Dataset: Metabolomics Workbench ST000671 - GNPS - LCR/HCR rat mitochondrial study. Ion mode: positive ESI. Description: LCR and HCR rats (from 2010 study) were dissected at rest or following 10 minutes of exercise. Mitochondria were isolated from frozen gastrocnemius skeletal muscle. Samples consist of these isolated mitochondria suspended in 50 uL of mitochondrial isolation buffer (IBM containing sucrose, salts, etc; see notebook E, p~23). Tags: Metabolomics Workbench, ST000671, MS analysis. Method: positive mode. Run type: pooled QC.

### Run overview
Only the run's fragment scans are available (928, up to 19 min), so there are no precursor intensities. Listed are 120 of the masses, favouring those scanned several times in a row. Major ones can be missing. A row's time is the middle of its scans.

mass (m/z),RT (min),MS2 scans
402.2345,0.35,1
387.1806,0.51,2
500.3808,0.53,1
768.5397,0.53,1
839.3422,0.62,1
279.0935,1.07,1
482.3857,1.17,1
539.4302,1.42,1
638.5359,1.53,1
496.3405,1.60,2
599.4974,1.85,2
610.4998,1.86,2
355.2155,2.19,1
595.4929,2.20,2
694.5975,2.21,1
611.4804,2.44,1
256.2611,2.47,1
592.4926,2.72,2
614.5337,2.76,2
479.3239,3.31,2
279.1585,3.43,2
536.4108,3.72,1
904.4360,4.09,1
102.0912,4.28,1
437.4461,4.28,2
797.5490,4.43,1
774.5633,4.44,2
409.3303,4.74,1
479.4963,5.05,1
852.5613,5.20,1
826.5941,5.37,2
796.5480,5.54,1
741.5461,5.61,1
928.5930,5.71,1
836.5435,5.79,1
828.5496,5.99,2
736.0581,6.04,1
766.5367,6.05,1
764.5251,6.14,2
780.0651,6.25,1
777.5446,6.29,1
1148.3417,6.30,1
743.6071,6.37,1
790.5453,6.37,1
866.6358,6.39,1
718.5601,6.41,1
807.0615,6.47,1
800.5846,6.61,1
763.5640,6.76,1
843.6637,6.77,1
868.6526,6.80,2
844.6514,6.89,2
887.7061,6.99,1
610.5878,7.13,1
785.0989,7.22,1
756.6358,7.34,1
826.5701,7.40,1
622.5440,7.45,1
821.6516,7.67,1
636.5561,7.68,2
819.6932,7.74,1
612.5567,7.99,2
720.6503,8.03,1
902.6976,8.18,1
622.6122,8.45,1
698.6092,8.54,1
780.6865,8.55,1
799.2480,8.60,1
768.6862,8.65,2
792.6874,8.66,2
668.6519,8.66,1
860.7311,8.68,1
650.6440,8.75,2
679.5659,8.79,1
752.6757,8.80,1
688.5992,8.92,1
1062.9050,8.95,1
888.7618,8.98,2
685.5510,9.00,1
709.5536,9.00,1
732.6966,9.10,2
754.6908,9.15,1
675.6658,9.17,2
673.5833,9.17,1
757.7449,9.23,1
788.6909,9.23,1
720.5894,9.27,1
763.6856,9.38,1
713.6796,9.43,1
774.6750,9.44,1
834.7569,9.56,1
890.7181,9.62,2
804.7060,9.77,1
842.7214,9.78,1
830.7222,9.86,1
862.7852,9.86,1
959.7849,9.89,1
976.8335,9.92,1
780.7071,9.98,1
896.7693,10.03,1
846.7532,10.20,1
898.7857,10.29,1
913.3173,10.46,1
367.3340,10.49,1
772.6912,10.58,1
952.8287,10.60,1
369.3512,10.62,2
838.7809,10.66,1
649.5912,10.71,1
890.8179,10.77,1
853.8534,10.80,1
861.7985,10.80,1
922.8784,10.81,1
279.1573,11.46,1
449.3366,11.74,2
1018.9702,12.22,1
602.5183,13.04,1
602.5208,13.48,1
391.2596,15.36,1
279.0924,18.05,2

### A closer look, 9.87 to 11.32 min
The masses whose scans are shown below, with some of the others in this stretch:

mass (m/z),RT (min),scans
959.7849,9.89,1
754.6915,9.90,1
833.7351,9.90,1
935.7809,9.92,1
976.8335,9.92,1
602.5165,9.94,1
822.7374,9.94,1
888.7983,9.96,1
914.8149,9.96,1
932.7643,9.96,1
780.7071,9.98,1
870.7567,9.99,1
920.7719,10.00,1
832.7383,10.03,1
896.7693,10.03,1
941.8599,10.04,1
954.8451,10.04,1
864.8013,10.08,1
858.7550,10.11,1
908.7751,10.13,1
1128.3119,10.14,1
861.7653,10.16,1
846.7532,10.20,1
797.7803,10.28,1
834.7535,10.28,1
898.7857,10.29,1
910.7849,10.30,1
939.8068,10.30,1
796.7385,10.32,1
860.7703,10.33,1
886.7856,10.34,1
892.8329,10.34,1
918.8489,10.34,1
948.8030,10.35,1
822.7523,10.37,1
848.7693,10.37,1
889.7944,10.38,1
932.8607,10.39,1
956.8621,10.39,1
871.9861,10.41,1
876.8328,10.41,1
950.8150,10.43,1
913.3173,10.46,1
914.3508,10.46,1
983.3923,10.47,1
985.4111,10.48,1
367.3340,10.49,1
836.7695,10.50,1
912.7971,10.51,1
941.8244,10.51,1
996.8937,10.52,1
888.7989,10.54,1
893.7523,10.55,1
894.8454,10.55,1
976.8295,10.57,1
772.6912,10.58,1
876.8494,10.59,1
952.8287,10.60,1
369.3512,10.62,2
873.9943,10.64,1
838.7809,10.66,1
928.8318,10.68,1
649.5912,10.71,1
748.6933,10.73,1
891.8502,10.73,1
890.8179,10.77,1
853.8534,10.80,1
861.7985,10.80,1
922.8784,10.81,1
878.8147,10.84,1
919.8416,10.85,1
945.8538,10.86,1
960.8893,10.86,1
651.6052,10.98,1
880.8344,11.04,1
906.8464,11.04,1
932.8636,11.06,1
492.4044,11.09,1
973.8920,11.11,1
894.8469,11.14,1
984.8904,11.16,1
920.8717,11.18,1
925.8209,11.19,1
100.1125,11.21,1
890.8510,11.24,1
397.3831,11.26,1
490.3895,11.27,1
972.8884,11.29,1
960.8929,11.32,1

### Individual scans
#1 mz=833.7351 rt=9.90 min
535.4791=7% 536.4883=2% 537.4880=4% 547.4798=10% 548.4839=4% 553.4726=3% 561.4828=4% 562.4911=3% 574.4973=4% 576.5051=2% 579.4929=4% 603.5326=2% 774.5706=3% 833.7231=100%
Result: Best ion formula, uncertain: C51H97N2O6+. Another ion of the same compound would help confirm this. (p = 0.60).
Annotated peaks: m/z 537.4880 C34H65O4+ | m/z 561.4828 C31H65N2O6+ | m/z 574.4973 C37H66O4+•

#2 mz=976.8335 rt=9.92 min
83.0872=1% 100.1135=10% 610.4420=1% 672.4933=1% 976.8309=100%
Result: Best ion formula, uncertain: C63H110NO6+.

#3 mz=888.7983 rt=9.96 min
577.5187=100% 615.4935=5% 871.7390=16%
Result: C56H106NO6+; most likely C56H102O6 as [M+NH4]+. No structure assigned. (p = 0.91).
Annotated peaks: m/z 577.5187 C37H69O4+

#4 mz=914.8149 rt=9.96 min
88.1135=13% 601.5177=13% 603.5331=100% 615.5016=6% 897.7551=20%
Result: C58H108NO6+; most likely C58H104O6 as [M+NH4]+. No structure assigned. (p = 0.99). Likely class: Glycerolipids.
Annotated peaks: m/z 601.5177 C39H69O4+ | m/z 603.5331 C39H71O4+ | m/z 615.5016 C39H67O5+

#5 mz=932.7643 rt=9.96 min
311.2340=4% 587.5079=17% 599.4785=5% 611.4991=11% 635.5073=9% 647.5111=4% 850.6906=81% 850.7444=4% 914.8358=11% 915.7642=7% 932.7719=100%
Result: Ion formula C60H102NO6+; adduct and structure open. (p = 0.93). Likely class: Glycerolipids.
Annotated peaks: m/z 635.5073 C42H67O4+ | m/z 850.6906 C54H92NO6+ | m/z 850.7444 C59H96NO2+ | m/z 932.7719 C60H102NO6+ (precursor)

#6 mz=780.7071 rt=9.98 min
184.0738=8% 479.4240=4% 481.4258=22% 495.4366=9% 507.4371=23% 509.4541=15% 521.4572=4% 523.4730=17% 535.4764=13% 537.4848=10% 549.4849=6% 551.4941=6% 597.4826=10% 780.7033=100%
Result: The ion is best explained as C48H94NO6+.
Annotated peaks: m/z 481.4258 C30H57O4+ | m/z 521.4572 C33H61O4+ | m/z 523.4730 C33H63O4+ | m/z 780.7033 C48H94NO6+ (precursor)

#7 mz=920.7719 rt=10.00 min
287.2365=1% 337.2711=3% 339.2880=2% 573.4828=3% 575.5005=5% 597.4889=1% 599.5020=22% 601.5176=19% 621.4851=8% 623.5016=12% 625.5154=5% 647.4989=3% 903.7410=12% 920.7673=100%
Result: Lipid: TG 56:8 (C59H98O6, [M+NH4]+). Sum composition; the individual chains are not resolved.
Annotated peaks: m/z 287.2365 C20H31O+ | m/z 339.2880 C21H39O3+ | m/z 597.4889 C39H65O4+ | m/z 599.5020 C39H67O4+ | m/z 601.5176 C39H69O4+ | m/z 621.4851 C41H65O4+ | m/z 623.5016 C41H67O4+ | m/z 903.7410 C59H99O6+ | m/z 920.7673 C59H102NO6+ (precursor)

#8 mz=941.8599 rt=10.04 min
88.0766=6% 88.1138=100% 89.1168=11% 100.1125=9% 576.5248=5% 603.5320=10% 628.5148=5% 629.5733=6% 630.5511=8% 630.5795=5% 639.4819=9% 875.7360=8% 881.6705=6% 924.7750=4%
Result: Low-mass fragments fit 100.1125 C6H14N+, 88.0766 C4H10NO+. No formula scored well. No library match.

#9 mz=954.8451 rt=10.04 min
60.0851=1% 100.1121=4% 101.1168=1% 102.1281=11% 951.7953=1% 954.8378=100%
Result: Low-mass fragments fit 102.1281 C6H16N+, 100.1121 C6H14N+. No formula scored well. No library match.

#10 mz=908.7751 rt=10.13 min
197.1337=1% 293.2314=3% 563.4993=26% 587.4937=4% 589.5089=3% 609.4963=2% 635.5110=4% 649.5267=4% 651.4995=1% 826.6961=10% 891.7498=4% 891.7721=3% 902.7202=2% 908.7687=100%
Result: Ion formula C58H102NO6+; adduct and structure open. (p = 0.92). Likely class: Glycerolipids. This scan alone may not settle the call.
Annotated peaks: m/z 197.1337 C15H17+ | m/z 293.2314 C15H33O5+ | m/z 587.4937 C37H65NO4+• | m/z 589.5089 C37H67NO4+• | m/z 635.5110 C38H69NO6+• | m/z 649.5267 C39H71NO6+• | m/z 651.4995 C42H67O5+ | m/z 826.6961 C52H92NO6+ | m/z 891.7498 C58H99O6+ | m/z 891.7721 C58H101NO5+• | m/z 908.7687 C58H102NO6+ (precursor)

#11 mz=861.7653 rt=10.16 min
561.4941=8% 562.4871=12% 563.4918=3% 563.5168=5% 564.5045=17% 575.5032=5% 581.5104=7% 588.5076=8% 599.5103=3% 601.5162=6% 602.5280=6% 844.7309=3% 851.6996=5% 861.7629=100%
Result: No formula scored well. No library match. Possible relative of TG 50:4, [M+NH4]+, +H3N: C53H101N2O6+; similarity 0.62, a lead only.

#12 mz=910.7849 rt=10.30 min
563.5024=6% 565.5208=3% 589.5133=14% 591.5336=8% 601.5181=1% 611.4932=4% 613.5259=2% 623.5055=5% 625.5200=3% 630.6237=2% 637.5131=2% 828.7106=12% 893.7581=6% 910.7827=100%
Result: Ion formula C58H104NO6+; adduct and structure open. (p = 0.99).
Annotated peaks: m/z 563.5024 C36H67O4+ | m/z 565.5208 C36H69O4+ | m/z 591.5336 C38H71O4+ | m/z 601.5181 C39H69O4+ | m/z 611.4932 C39H65NO4+• | m/z 623.5055 C41H67O4+ | m/z 625.5200 C41H69O4+ | m/z 828.7106 C52H94NO6+ | m/z 893.7581 C58H101O6+ | m/z 910.7827 C58H104NO6+ (precursor)

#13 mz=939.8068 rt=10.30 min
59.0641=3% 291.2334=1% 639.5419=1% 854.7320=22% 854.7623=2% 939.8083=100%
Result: Best ion formula, uncertain: C59H107N2O6+. Another ion of the same compound would help confirm this.

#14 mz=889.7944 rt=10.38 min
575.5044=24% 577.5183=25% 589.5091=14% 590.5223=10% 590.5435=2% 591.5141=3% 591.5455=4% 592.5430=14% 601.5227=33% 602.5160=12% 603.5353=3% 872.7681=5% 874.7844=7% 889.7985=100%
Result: Best ion formula, uncertain: C55H105N2O6+. Another ion of the same compound would help confirm this. (p = 0.72).
Annotated peaks: m/z 575.5044 C37H67O4+ | m/z 589.5091 C37H67NO4+• | m/z 591.5141 C36H67N2O4+ | m/z 591.5455 C37H71N2O3+ | m/z 601.5227 C39H69O4+ | m/z 602.5160 C38H68NO4+ | m/z 872.7681 C55H102NO6+ | m/z 889.7985 C55H105N2O6+ (precursor)

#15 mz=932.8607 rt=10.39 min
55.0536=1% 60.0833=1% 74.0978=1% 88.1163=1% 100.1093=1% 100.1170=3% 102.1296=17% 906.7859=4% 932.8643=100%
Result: Best ion formula, uncertain: C59H114NO6+. This scan alone may not settle the call.

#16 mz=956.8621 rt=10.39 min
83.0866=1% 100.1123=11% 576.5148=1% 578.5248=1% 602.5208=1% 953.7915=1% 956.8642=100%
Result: Best ion formula, uncertain: C61H114NO6+. This scan alone may not settle the call. (p = 0.71).
Annotated peaks: m/z 83.0866 C6H11+ | m/z 956.8642 C61H114NO6+ (precursor)

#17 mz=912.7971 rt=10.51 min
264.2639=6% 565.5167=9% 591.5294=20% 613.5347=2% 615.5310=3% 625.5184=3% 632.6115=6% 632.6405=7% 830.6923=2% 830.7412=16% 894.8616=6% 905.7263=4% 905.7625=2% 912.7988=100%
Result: Best ion formula, uncertain: C58H106NO6+.

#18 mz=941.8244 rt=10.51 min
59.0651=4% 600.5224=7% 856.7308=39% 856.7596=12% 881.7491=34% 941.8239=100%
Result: Best ion formula, uncertain: C59H109N2O6+. Another ion of the same compound would help confirm this. (p = 0.72).
Annotated peaks: m/z 600.5224 C35H70NO6+ | m/z 856.7308 C53H96N2O6+• | m/z 856.7596 C58H98NO3+ | m/z 881.7491 C56H99NO6+• | m/z 941.8239 C59H109N2O6+ (precursor)

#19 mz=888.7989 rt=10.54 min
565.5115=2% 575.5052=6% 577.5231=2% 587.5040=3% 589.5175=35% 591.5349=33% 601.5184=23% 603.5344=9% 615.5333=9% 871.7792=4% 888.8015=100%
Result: triacylglycerol; TG 53:3; C56H102O6; [M+NH4]+.
Annotated peaks: m/z 575.5052 C37H67O4+ | m/z 577.5231 C37H69O4+ | m/z 587.5040 C38H67O4+ | m/z 589.5175 C38H69O4+ | m/z 591.5349 C38H71O4+ | m/z 601.5184 C39H69O4+ | m/z 603.5344 C39H71O4+ | m/z 615.5333 C40H71O4+ | m/z 871.7792 C56H103O6+ | m/z 888.8015 C56H106NO6+ (precursor)

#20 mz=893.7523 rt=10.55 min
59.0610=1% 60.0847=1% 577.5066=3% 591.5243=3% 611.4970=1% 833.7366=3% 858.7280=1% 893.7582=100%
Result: Elutes with scan 19, and together they fit one molecule, C56H102O6, as [M+NH4]+ there and [M+Na]+ here. So this ion is probably C56H102NaO6+.

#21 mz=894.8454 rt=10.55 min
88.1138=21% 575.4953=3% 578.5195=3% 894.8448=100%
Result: Best ion formula, uncertain: C56H112NO6+. This scan alone may not settle the call.

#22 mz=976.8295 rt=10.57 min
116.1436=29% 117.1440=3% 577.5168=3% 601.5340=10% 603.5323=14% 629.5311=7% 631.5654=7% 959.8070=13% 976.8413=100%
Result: Best ion formula, uncertain: C63H110NO6+. (p = 0.72).
Annotated peaks: m/z 577.5168 C37H69O4+ | m/z 601.5340 C43H69O+ | m/z 603.5323 C39H71O4+ | m/z 629.5311 C44H69O2+ | m/z 631.5654 C41H75O4+ | m/z 959.8070 C63H107O6+ | m/z 976.8413 C63H110NO6+ (precursor)

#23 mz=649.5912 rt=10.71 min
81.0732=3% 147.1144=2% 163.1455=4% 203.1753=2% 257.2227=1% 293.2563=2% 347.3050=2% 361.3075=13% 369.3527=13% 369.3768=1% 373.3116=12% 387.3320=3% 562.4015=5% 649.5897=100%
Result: Ion formula C45H77O2+; adduct and structure open. This scan alone may not settle the call.

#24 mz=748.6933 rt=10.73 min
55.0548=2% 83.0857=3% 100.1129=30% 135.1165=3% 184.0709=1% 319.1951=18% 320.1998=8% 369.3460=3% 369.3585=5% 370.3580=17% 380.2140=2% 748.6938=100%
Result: Best ion formula, uncertain: C51H90NO2+. (p = 0.43).
Annotated peaks: m/z 55.0548 C4H7+ | m/z 83.0857 C6H11+ | m/z 135.1165 C10H15+ | m/z 370.3580 C27H46+• | m/z 748.6938 C51H90NO2+ (precursor)

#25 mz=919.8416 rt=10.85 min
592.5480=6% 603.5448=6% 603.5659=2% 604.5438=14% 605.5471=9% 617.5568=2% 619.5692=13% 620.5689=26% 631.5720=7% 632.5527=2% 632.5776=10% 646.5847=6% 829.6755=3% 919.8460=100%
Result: Ion formula C57H111N2O6+; adduct and structure open. Another ion of the same compound would help confirm this. (p = 0.97).
Annotated peaks: m/z 603.5448 C38H71N2O3+ | m/z 603.5659 C35H75N2O5+ | m/z 604.5438 C39H72O4+• | m/z 605.5471 C34H73N2O6+ | m/z 619.5692 C40H75O4+ | m/z 632.5776 C41H76O4+• | m/z 919.8460 C57H111N2O6+ (precursor)

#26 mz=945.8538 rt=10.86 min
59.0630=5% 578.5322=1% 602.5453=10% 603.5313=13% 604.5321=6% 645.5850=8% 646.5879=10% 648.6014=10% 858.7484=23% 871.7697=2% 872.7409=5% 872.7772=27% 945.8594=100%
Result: Best ion formula, uncertain: C59H113N2O6+. Another ion of the same compound would help confirm this.

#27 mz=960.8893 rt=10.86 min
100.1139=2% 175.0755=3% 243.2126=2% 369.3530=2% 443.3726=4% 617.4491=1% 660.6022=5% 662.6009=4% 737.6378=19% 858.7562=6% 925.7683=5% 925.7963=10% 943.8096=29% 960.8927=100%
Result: Best ion formula, uncertain: C61H118NO6+. This scan alone may not settle the call.

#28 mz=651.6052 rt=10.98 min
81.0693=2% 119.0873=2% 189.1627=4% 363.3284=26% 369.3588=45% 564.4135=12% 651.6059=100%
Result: Tentative formulas, best first: C40H79N2O4+ 0.09. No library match.

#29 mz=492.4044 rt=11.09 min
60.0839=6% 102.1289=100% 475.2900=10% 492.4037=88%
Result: Low-mass fragments fit 102.1289 C6H16N+. Tentative formulas, best first: C30H54NO4+ 0.32. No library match.

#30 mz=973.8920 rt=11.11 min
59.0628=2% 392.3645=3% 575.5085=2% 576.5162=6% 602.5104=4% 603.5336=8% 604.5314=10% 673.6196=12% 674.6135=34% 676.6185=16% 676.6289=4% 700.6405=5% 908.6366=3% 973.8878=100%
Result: Best ion formula, uncertain: C62H118NO6+. What was isolated is the M+1 isotope of that ion. (p = 0.80)

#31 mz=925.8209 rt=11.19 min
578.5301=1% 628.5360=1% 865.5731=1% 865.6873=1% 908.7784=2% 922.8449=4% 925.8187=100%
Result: Best ion formula, uncertain: C60H109O6+.

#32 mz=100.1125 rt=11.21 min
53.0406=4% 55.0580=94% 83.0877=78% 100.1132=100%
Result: Best ion formula, uncertain: C6H14N+. This scan alone may not settle the call.

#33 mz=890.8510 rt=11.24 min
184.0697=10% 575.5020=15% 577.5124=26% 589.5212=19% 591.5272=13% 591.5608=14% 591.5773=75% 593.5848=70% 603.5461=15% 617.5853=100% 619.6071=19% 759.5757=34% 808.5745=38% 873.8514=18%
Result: Best ion formula, uncertain: C57H112NO5+.

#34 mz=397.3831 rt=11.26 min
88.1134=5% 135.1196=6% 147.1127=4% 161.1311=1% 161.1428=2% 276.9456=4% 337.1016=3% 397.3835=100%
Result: Best ion formula, uncertain: C29H49+.

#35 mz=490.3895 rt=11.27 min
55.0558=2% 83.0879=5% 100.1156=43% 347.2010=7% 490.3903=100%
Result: Best ion formula, uncertain: C30H52NO4+.

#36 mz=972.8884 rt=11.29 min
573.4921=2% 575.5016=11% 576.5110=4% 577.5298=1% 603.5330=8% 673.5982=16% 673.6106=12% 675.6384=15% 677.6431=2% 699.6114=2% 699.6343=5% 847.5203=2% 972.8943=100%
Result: Best ion formula, uncertain: C62H118NO6+. This scan alone may not settle the call. (p = 0.58).
Annotated peaks: m/z 573.4921 C37H65O4+ | m/z 575.5016 C37H67O4+ | m/z 576.5110 C37H68O4+• | m/z 603.5330 C39H71O4+ | m/z 673.5982 C43H79NO4+• | m/z 673.6106 C44H81O4+ | m/z 972.8943 C62H118NO6+ (precursor)

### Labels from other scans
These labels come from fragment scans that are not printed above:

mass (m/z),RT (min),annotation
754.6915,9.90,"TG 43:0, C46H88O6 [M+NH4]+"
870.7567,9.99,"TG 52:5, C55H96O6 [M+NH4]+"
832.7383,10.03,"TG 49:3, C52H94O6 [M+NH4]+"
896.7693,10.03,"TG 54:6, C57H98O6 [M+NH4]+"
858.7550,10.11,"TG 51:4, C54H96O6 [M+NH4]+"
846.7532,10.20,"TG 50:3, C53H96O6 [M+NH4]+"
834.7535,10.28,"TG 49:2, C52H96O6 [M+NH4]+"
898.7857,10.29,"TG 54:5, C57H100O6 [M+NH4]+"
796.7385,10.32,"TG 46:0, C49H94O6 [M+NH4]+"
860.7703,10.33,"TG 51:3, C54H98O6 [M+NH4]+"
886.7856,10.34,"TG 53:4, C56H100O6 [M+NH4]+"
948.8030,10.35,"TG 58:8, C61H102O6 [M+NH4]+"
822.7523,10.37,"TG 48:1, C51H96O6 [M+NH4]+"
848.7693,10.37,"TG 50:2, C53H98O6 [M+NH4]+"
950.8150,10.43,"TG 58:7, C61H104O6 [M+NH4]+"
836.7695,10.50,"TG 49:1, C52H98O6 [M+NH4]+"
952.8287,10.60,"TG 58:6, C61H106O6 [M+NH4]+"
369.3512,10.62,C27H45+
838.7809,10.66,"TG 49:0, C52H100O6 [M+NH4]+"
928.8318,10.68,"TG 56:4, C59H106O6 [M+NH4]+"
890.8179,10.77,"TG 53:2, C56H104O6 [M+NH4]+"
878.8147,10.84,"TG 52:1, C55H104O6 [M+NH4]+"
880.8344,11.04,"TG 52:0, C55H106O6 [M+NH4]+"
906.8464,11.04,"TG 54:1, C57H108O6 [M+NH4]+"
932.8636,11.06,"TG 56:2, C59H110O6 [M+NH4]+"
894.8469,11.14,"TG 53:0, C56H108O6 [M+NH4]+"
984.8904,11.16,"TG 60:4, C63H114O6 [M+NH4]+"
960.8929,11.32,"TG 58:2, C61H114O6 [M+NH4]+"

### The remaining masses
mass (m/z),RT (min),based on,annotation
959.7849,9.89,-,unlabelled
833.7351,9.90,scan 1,tentatively C51H97N2O6+
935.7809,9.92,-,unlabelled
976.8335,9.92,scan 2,tentatively C63H110NO6+
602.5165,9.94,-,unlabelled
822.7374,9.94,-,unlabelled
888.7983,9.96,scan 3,probably C56H102O6 [M+NH4]+
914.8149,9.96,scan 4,probably C58H104O6 [M+NH4]+
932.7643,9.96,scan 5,C60H102NO6+
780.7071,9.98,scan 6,C48H94NO6+
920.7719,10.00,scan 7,"TG 56:8, C59H98O6 [M+NH4]+"
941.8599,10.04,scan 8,unlabelled
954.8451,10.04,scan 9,unlabelled
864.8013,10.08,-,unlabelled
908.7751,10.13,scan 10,probably C58H102NO6+
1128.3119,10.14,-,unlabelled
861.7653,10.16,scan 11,unlabelled
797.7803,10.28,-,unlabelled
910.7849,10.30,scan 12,C58H104NO6+
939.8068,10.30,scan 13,tentatively C59H107N2O6+
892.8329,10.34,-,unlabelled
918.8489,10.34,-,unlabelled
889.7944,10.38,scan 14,tentatively C55H105N2O6+
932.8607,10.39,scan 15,tentatively C59H114NO6+
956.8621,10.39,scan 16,tentatively C61H114NO6+
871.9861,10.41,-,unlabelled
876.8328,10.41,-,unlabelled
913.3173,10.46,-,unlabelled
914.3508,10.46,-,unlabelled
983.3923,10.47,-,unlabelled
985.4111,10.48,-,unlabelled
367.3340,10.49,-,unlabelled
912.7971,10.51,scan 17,tentatively C58H106NO6+
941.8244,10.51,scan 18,tentatively C59H109N2O6+
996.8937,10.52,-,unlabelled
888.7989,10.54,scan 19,"TG 53:3, C56H102O6 [M+NH4]+"
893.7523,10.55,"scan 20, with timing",probably [M+Na]+ of the molecule that gives 888.7989 (TG 53:3)
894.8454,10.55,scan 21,tentatively C56H112NO6+
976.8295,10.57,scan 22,tentatively C63H110NO6+
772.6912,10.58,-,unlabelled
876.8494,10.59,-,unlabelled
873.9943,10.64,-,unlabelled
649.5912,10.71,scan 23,probably C45H77O2+
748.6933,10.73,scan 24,tentatively C51H90NO2+
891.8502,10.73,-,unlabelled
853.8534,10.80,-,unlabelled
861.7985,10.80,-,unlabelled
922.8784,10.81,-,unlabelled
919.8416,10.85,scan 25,probably C57H111N2O6+
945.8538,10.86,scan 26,tentatively C59H113N2O6+
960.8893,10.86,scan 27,tentatively C61H118NO6+
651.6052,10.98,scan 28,unlabelled
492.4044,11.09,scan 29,unlabelled
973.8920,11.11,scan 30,perhaps an isotope peak of C62H118NO6+
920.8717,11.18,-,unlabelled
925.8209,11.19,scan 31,tentatively C60H109O6+
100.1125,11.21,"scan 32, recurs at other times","tentatively C6H14N+ (perhaps background, or a peak's tail)"
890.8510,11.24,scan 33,tentatively C57H112NO5+
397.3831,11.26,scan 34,tentatively C29H49+
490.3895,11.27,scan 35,tentatively C30H52NO4+
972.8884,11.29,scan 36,tentatively C62H118NO6+

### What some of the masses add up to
- At 10.54 min, 2 masses probably come from one molecule, TG 53:3 (C56H102O6): 888.7989 [M+NH4]+ and 893.7523 [M+Na]+.